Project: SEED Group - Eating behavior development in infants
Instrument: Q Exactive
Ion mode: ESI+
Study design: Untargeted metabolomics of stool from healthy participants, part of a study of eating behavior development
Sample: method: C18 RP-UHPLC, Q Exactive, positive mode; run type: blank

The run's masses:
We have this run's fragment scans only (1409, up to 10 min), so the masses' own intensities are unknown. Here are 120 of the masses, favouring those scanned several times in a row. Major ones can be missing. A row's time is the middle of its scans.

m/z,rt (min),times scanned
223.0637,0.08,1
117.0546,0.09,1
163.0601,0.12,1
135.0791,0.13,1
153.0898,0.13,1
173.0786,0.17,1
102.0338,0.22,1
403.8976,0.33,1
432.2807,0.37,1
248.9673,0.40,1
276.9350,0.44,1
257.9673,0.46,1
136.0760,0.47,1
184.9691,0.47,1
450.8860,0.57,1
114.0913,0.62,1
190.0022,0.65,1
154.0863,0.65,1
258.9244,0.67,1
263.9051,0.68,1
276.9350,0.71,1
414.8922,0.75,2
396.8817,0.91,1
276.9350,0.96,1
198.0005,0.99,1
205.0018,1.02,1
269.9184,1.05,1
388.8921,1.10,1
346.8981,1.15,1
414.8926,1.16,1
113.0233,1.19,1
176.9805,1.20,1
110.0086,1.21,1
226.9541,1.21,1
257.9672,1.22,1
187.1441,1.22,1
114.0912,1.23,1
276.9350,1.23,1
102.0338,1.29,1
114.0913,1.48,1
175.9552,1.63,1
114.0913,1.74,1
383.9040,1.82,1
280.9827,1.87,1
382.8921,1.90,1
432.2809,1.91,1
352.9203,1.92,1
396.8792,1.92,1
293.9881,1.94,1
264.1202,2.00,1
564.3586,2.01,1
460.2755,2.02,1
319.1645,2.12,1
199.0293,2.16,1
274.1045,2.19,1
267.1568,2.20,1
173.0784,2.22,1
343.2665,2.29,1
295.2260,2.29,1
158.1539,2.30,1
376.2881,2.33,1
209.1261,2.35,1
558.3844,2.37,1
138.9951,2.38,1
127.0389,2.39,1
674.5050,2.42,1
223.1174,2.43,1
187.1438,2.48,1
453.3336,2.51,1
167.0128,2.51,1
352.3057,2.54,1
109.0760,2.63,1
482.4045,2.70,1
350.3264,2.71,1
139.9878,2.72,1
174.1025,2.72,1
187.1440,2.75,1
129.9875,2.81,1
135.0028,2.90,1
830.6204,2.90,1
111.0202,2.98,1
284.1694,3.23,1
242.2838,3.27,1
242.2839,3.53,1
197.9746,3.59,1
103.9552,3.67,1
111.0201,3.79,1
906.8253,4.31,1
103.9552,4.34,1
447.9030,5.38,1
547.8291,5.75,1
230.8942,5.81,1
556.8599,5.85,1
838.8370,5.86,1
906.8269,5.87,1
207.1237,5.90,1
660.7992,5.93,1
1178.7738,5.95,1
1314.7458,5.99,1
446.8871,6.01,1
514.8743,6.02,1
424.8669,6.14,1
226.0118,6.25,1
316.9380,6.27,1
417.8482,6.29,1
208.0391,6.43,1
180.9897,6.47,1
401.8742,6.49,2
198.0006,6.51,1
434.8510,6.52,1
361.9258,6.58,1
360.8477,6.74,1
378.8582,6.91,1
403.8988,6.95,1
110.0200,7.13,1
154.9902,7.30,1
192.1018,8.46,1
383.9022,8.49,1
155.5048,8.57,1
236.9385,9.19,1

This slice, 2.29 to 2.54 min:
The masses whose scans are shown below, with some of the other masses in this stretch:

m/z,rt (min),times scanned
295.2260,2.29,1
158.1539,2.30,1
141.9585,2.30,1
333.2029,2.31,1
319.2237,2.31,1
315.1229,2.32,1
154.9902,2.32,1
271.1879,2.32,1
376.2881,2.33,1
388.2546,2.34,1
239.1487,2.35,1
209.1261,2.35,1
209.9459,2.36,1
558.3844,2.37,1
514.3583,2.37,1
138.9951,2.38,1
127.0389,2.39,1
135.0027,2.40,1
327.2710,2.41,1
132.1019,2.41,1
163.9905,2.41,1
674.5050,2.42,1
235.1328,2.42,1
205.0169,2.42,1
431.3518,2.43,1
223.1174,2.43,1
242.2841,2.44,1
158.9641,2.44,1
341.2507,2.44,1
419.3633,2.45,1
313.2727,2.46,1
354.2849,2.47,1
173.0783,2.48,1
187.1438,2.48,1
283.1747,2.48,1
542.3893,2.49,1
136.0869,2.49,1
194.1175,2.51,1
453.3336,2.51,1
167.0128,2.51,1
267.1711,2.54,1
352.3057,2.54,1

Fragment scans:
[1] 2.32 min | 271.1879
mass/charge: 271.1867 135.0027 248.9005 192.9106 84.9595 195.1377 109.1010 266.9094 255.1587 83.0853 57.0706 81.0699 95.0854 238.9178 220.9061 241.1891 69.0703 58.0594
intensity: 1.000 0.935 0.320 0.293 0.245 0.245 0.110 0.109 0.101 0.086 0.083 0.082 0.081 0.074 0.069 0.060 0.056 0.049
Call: Low-mass fragments fit 69.0703 C5H9+, 57.0706 C4H9+.

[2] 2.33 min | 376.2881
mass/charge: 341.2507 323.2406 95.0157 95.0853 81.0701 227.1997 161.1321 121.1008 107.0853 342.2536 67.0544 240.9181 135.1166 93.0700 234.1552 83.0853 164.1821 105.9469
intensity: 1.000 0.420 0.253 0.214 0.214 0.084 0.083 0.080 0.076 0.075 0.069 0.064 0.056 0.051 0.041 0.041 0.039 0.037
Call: Neutral losses: H2O + NH3 to 341.2507. Tentative composition C20H42NO3S+. Estimated probability 0.54.

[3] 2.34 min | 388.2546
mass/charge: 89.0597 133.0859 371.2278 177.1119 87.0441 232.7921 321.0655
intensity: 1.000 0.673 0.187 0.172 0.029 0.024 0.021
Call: C16H34O9, seen as [M+NH4]+; assigned to Octaethylene glycol, OCCOCCOCCOCCOCCOCCOCCOCCO. Estimated probability 0.90. Class: Organooxygen compounds.
Ranked candidates for C16H34O9 [M+NH4]+:
  Octaethylene glycol, OCCOCCOCCOCCOCCOCCOCCOCCO: 0.90
  other: 0.10

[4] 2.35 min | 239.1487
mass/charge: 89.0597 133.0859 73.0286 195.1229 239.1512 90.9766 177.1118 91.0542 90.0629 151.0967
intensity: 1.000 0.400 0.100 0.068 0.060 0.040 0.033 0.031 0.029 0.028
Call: Ion formula C10H23O6+; adduct and structure open. Estimated probability 1.00. Class: Organooxygen compounds.

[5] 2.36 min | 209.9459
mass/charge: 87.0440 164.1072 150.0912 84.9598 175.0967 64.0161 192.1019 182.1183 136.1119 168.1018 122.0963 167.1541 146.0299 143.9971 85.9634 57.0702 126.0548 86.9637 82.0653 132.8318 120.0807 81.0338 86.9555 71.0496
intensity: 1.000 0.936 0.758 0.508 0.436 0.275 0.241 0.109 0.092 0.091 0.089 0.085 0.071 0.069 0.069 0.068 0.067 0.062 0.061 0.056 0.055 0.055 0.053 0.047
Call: Unassigned.

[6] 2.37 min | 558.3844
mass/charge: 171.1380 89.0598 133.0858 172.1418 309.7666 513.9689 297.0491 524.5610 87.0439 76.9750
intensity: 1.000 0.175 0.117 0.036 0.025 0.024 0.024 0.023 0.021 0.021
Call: [M+NH4]+ of C26H52O11, probably CCCCCCCC(=O)OCCOCCOCCOCCOCCOCCOCCOCCOCCO. Estimated probability 0.73. Class: Fatty Acyls.
Ranked candidates for C26H52O11 [M+NH4]+:
  CCCCCCCC(=O)OCCOCCOCCOCCOCCOCCOCCOCCOCCO: 0.73
  CCCCC(CC)C(=O)OCCOCCOCCOCCOCCOCCOCCOCCOCCO: 0.05
  other: 0.22

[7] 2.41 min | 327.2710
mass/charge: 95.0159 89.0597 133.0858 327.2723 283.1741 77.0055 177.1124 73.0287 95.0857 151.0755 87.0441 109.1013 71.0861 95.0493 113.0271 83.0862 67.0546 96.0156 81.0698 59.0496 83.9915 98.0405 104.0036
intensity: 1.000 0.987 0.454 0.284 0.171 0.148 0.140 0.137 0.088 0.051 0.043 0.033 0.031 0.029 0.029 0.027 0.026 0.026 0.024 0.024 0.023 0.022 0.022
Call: Low-mass fragments fit 95.0857 C7H11+, 89.0597 C4H9O2+, 73.0287 C3H5O2+. Often a marker: 89.0597 (polyethylene glycol unit); isomers are possible.

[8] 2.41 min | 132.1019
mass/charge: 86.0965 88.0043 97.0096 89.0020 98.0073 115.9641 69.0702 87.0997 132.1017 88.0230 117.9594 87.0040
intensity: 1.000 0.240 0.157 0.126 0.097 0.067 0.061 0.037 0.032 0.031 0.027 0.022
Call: Likely formula C6H13NO2 ([M+H]+, ion C6H14NO2+). Estimated probability 1.00. Class: Carboxylic acids and derivatives.
Ranked candidates for C6H13NO2 [M+H]+:
  Leucine, CC(C)CC(N)C(=O)O: 0.07
  Isoleucine, CCC(C)C(N)C(=O)O: 0.06
  Norleucine, CCCCC(N)C(=O)O: 0.04
  other: 0.83

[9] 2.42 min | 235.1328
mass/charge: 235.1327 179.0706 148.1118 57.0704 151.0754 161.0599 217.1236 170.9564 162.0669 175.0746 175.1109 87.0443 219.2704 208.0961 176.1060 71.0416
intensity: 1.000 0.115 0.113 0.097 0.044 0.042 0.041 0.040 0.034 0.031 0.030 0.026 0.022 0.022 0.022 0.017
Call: Ion formula C14H19O3+; adduct and structure open. Estimated probability 1.00.

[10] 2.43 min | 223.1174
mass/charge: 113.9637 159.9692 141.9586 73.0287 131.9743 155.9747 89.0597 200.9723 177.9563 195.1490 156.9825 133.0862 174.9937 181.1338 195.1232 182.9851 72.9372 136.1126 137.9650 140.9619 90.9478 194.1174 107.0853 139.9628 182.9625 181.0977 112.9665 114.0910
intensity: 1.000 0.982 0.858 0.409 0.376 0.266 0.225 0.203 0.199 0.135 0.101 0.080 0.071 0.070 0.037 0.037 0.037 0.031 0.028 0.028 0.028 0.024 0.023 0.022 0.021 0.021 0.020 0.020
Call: Ion formula C9H19O6+; adduct and structure open. Some main peaks are unassigned, so the spectrum may be mixed.

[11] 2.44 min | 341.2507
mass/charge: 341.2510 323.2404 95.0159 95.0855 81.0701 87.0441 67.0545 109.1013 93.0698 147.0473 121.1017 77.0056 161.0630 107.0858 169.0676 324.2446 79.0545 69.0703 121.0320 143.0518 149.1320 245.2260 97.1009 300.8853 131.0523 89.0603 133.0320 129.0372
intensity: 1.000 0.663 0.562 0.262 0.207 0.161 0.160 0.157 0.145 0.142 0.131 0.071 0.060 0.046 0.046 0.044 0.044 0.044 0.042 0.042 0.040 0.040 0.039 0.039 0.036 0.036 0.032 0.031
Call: Neutral losses: H2O to 323.2404. Low-mass fragments fit 109.1013 C8H13+, 95.0855 C7H11+, 87.0441 C4H7O2+, 81.0701 C6H9+, 67.0545 C5H7+. Tentative formulas, best first: C20H37O2S+, score 0.81.

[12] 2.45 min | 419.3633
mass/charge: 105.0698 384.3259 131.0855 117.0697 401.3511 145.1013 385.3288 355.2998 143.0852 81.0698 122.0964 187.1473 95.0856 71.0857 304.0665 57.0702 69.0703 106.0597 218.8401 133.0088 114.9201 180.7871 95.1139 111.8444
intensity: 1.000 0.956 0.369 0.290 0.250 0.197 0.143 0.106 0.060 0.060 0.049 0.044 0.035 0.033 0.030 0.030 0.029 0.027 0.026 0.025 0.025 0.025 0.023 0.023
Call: Likely formula C26H46N2O2 ([M+H]+, ion C26H47N2O2+). Estimated probability 0.84.

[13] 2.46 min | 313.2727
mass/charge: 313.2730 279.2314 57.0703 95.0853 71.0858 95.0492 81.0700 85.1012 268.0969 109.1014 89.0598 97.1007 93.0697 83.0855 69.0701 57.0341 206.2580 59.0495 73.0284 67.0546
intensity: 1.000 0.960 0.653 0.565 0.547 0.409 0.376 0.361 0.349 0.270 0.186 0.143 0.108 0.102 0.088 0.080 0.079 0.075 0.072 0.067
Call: Ion formula C19H37O3+; adduct and structure open. Estimated probability 1.00. Class: Glycerolipids.

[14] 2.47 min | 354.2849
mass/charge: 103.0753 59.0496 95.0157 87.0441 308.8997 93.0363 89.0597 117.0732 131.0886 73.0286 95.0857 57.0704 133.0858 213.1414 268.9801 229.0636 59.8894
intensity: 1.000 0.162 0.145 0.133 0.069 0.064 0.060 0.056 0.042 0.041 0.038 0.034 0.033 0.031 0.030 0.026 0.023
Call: Likely formula C17H36O6 ([M+NH4]+, ion C17H40NO6+). Estimated probability 0.90. Class: Organooxygen compounds.
Ranked candidates for C17H36O6 [M+NH4]+:
  CCCCOCCOCCOCOCCOCCOCCCC: 0.32
  other: 0.68

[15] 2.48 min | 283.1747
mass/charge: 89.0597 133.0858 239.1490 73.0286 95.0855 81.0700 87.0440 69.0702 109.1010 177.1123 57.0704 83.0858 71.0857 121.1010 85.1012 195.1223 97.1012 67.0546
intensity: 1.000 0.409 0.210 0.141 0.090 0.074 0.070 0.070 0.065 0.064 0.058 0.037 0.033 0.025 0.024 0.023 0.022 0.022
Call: Level 3: C12H26O7 | [M+H]+ | Hexaethylene glycol or isomer | OCCOCCOCCOCCOCCOCCO. Belongs to Organic oxygen compounds / Organooxygen compounds.

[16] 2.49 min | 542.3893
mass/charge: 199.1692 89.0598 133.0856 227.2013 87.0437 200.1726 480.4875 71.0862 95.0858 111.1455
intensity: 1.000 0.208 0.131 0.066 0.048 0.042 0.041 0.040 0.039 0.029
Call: [M+NH4]+ of C26H52O10, probably CCCCCCCCCC(=O)OCCOCCOCCOCCOCCOCCOCCOCCO. Estimated probability 0.70. Class: Fatty Acyls.
Ranked candidates for C26H52O10 [M+NH4]+:
  CCCCCCCCCC(=O)OCCOCCOCCOCCOCCOCCOCCOCCO: 0.70
  other: 0.30

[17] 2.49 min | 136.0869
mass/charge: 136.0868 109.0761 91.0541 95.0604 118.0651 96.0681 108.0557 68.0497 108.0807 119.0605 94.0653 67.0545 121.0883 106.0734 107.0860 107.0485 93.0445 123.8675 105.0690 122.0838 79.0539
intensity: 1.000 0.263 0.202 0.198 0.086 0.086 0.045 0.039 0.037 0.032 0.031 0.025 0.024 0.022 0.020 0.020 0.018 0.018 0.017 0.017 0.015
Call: Ion formula C7H10N3+; adduct and structure open. Estimated probability 1.00.

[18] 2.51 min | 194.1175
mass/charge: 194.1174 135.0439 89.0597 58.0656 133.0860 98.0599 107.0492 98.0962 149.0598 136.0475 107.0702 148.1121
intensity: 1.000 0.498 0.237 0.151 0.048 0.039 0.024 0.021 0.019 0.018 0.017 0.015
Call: Ion formula C11H16NO2+; adduct and structure open. Estimated probability 1.00.
Ranked candidates for C11H16NO2 [M]+:
  (4-carboxyphenyl)methyl-trimethylazanium, C[N+](C)(C)Cc1ccc(C(=O)O)cc1: 0.27
  other: 0.73

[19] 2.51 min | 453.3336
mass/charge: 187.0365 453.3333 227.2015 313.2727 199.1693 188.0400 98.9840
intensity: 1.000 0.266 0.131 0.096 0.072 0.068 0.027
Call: Tentative formulas, best first: C23H50O6P+, score 0.71. If right, neutral C23H49O6P, [M+H]+.

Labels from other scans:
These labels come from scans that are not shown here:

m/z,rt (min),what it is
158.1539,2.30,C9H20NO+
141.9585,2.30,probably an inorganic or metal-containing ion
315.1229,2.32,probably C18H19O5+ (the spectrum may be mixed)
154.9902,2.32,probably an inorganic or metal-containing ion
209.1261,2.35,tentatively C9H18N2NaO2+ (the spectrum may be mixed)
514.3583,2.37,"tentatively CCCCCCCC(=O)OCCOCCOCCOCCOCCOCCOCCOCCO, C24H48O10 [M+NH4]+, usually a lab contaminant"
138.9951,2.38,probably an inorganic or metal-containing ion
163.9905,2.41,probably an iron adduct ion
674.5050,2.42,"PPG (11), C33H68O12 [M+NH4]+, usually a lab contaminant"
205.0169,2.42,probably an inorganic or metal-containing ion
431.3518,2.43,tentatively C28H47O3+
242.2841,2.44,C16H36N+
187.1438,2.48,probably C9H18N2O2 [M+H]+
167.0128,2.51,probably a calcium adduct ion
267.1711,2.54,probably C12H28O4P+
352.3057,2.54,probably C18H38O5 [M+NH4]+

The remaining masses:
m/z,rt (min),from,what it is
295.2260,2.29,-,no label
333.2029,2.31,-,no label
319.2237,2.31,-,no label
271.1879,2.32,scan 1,no label
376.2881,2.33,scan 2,tentatively C20H42NO3S+
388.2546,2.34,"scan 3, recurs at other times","Octaethylene glycol, C16H34O9 [M+NH4]+, usually a lab contaminant (perhaps background, or a peak's tail)"
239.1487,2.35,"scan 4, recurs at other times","C10H23O6+ (perhaps background, or a peak's tail)"
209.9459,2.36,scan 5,no label
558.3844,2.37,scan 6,"likely CCCCCCCC(=O)OCCOCCOCCOCCOCCOCCOCCOCCOCCO, C26H52O11 [M+NH4]+, usually a lab contaminant"
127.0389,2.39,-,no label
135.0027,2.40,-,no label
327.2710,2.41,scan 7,no label
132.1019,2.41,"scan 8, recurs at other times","probably C6H13NO2 [M+H]+ (perhaps background, or a peak's tail)"
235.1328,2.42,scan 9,C14H19O3+
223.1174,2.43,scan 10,probably C9H19O6+ (the spectrum may be mixed)
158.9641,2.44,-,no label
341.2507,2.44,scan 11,no label
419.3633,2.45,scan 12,probably C26H46N2O2 [M+H]+
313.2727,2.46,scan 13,C19H37O3+
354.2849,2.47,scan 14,probably C17H36O6 [M+NH4]+
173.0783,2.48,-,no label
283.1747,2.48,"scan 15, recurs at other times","tentatively Hexaethylene glycol or an isomer, C12H26O7 [M+H]+, usually a lab contaminant (perhaps background, or a peak's tail)"
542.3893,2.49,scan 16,"likely CCCCCCCCCC(=O)OCCOCCOCCOCCOCCOCCOCCOCCO, C26H52O10 [M+NH4]+, usually a lab contaminant"
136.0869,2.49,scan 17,C7H10N3+
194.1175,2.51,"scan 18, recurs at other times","C11H16NO2+ (perhaps background, or a peak's tail)"
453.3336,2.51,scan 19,no label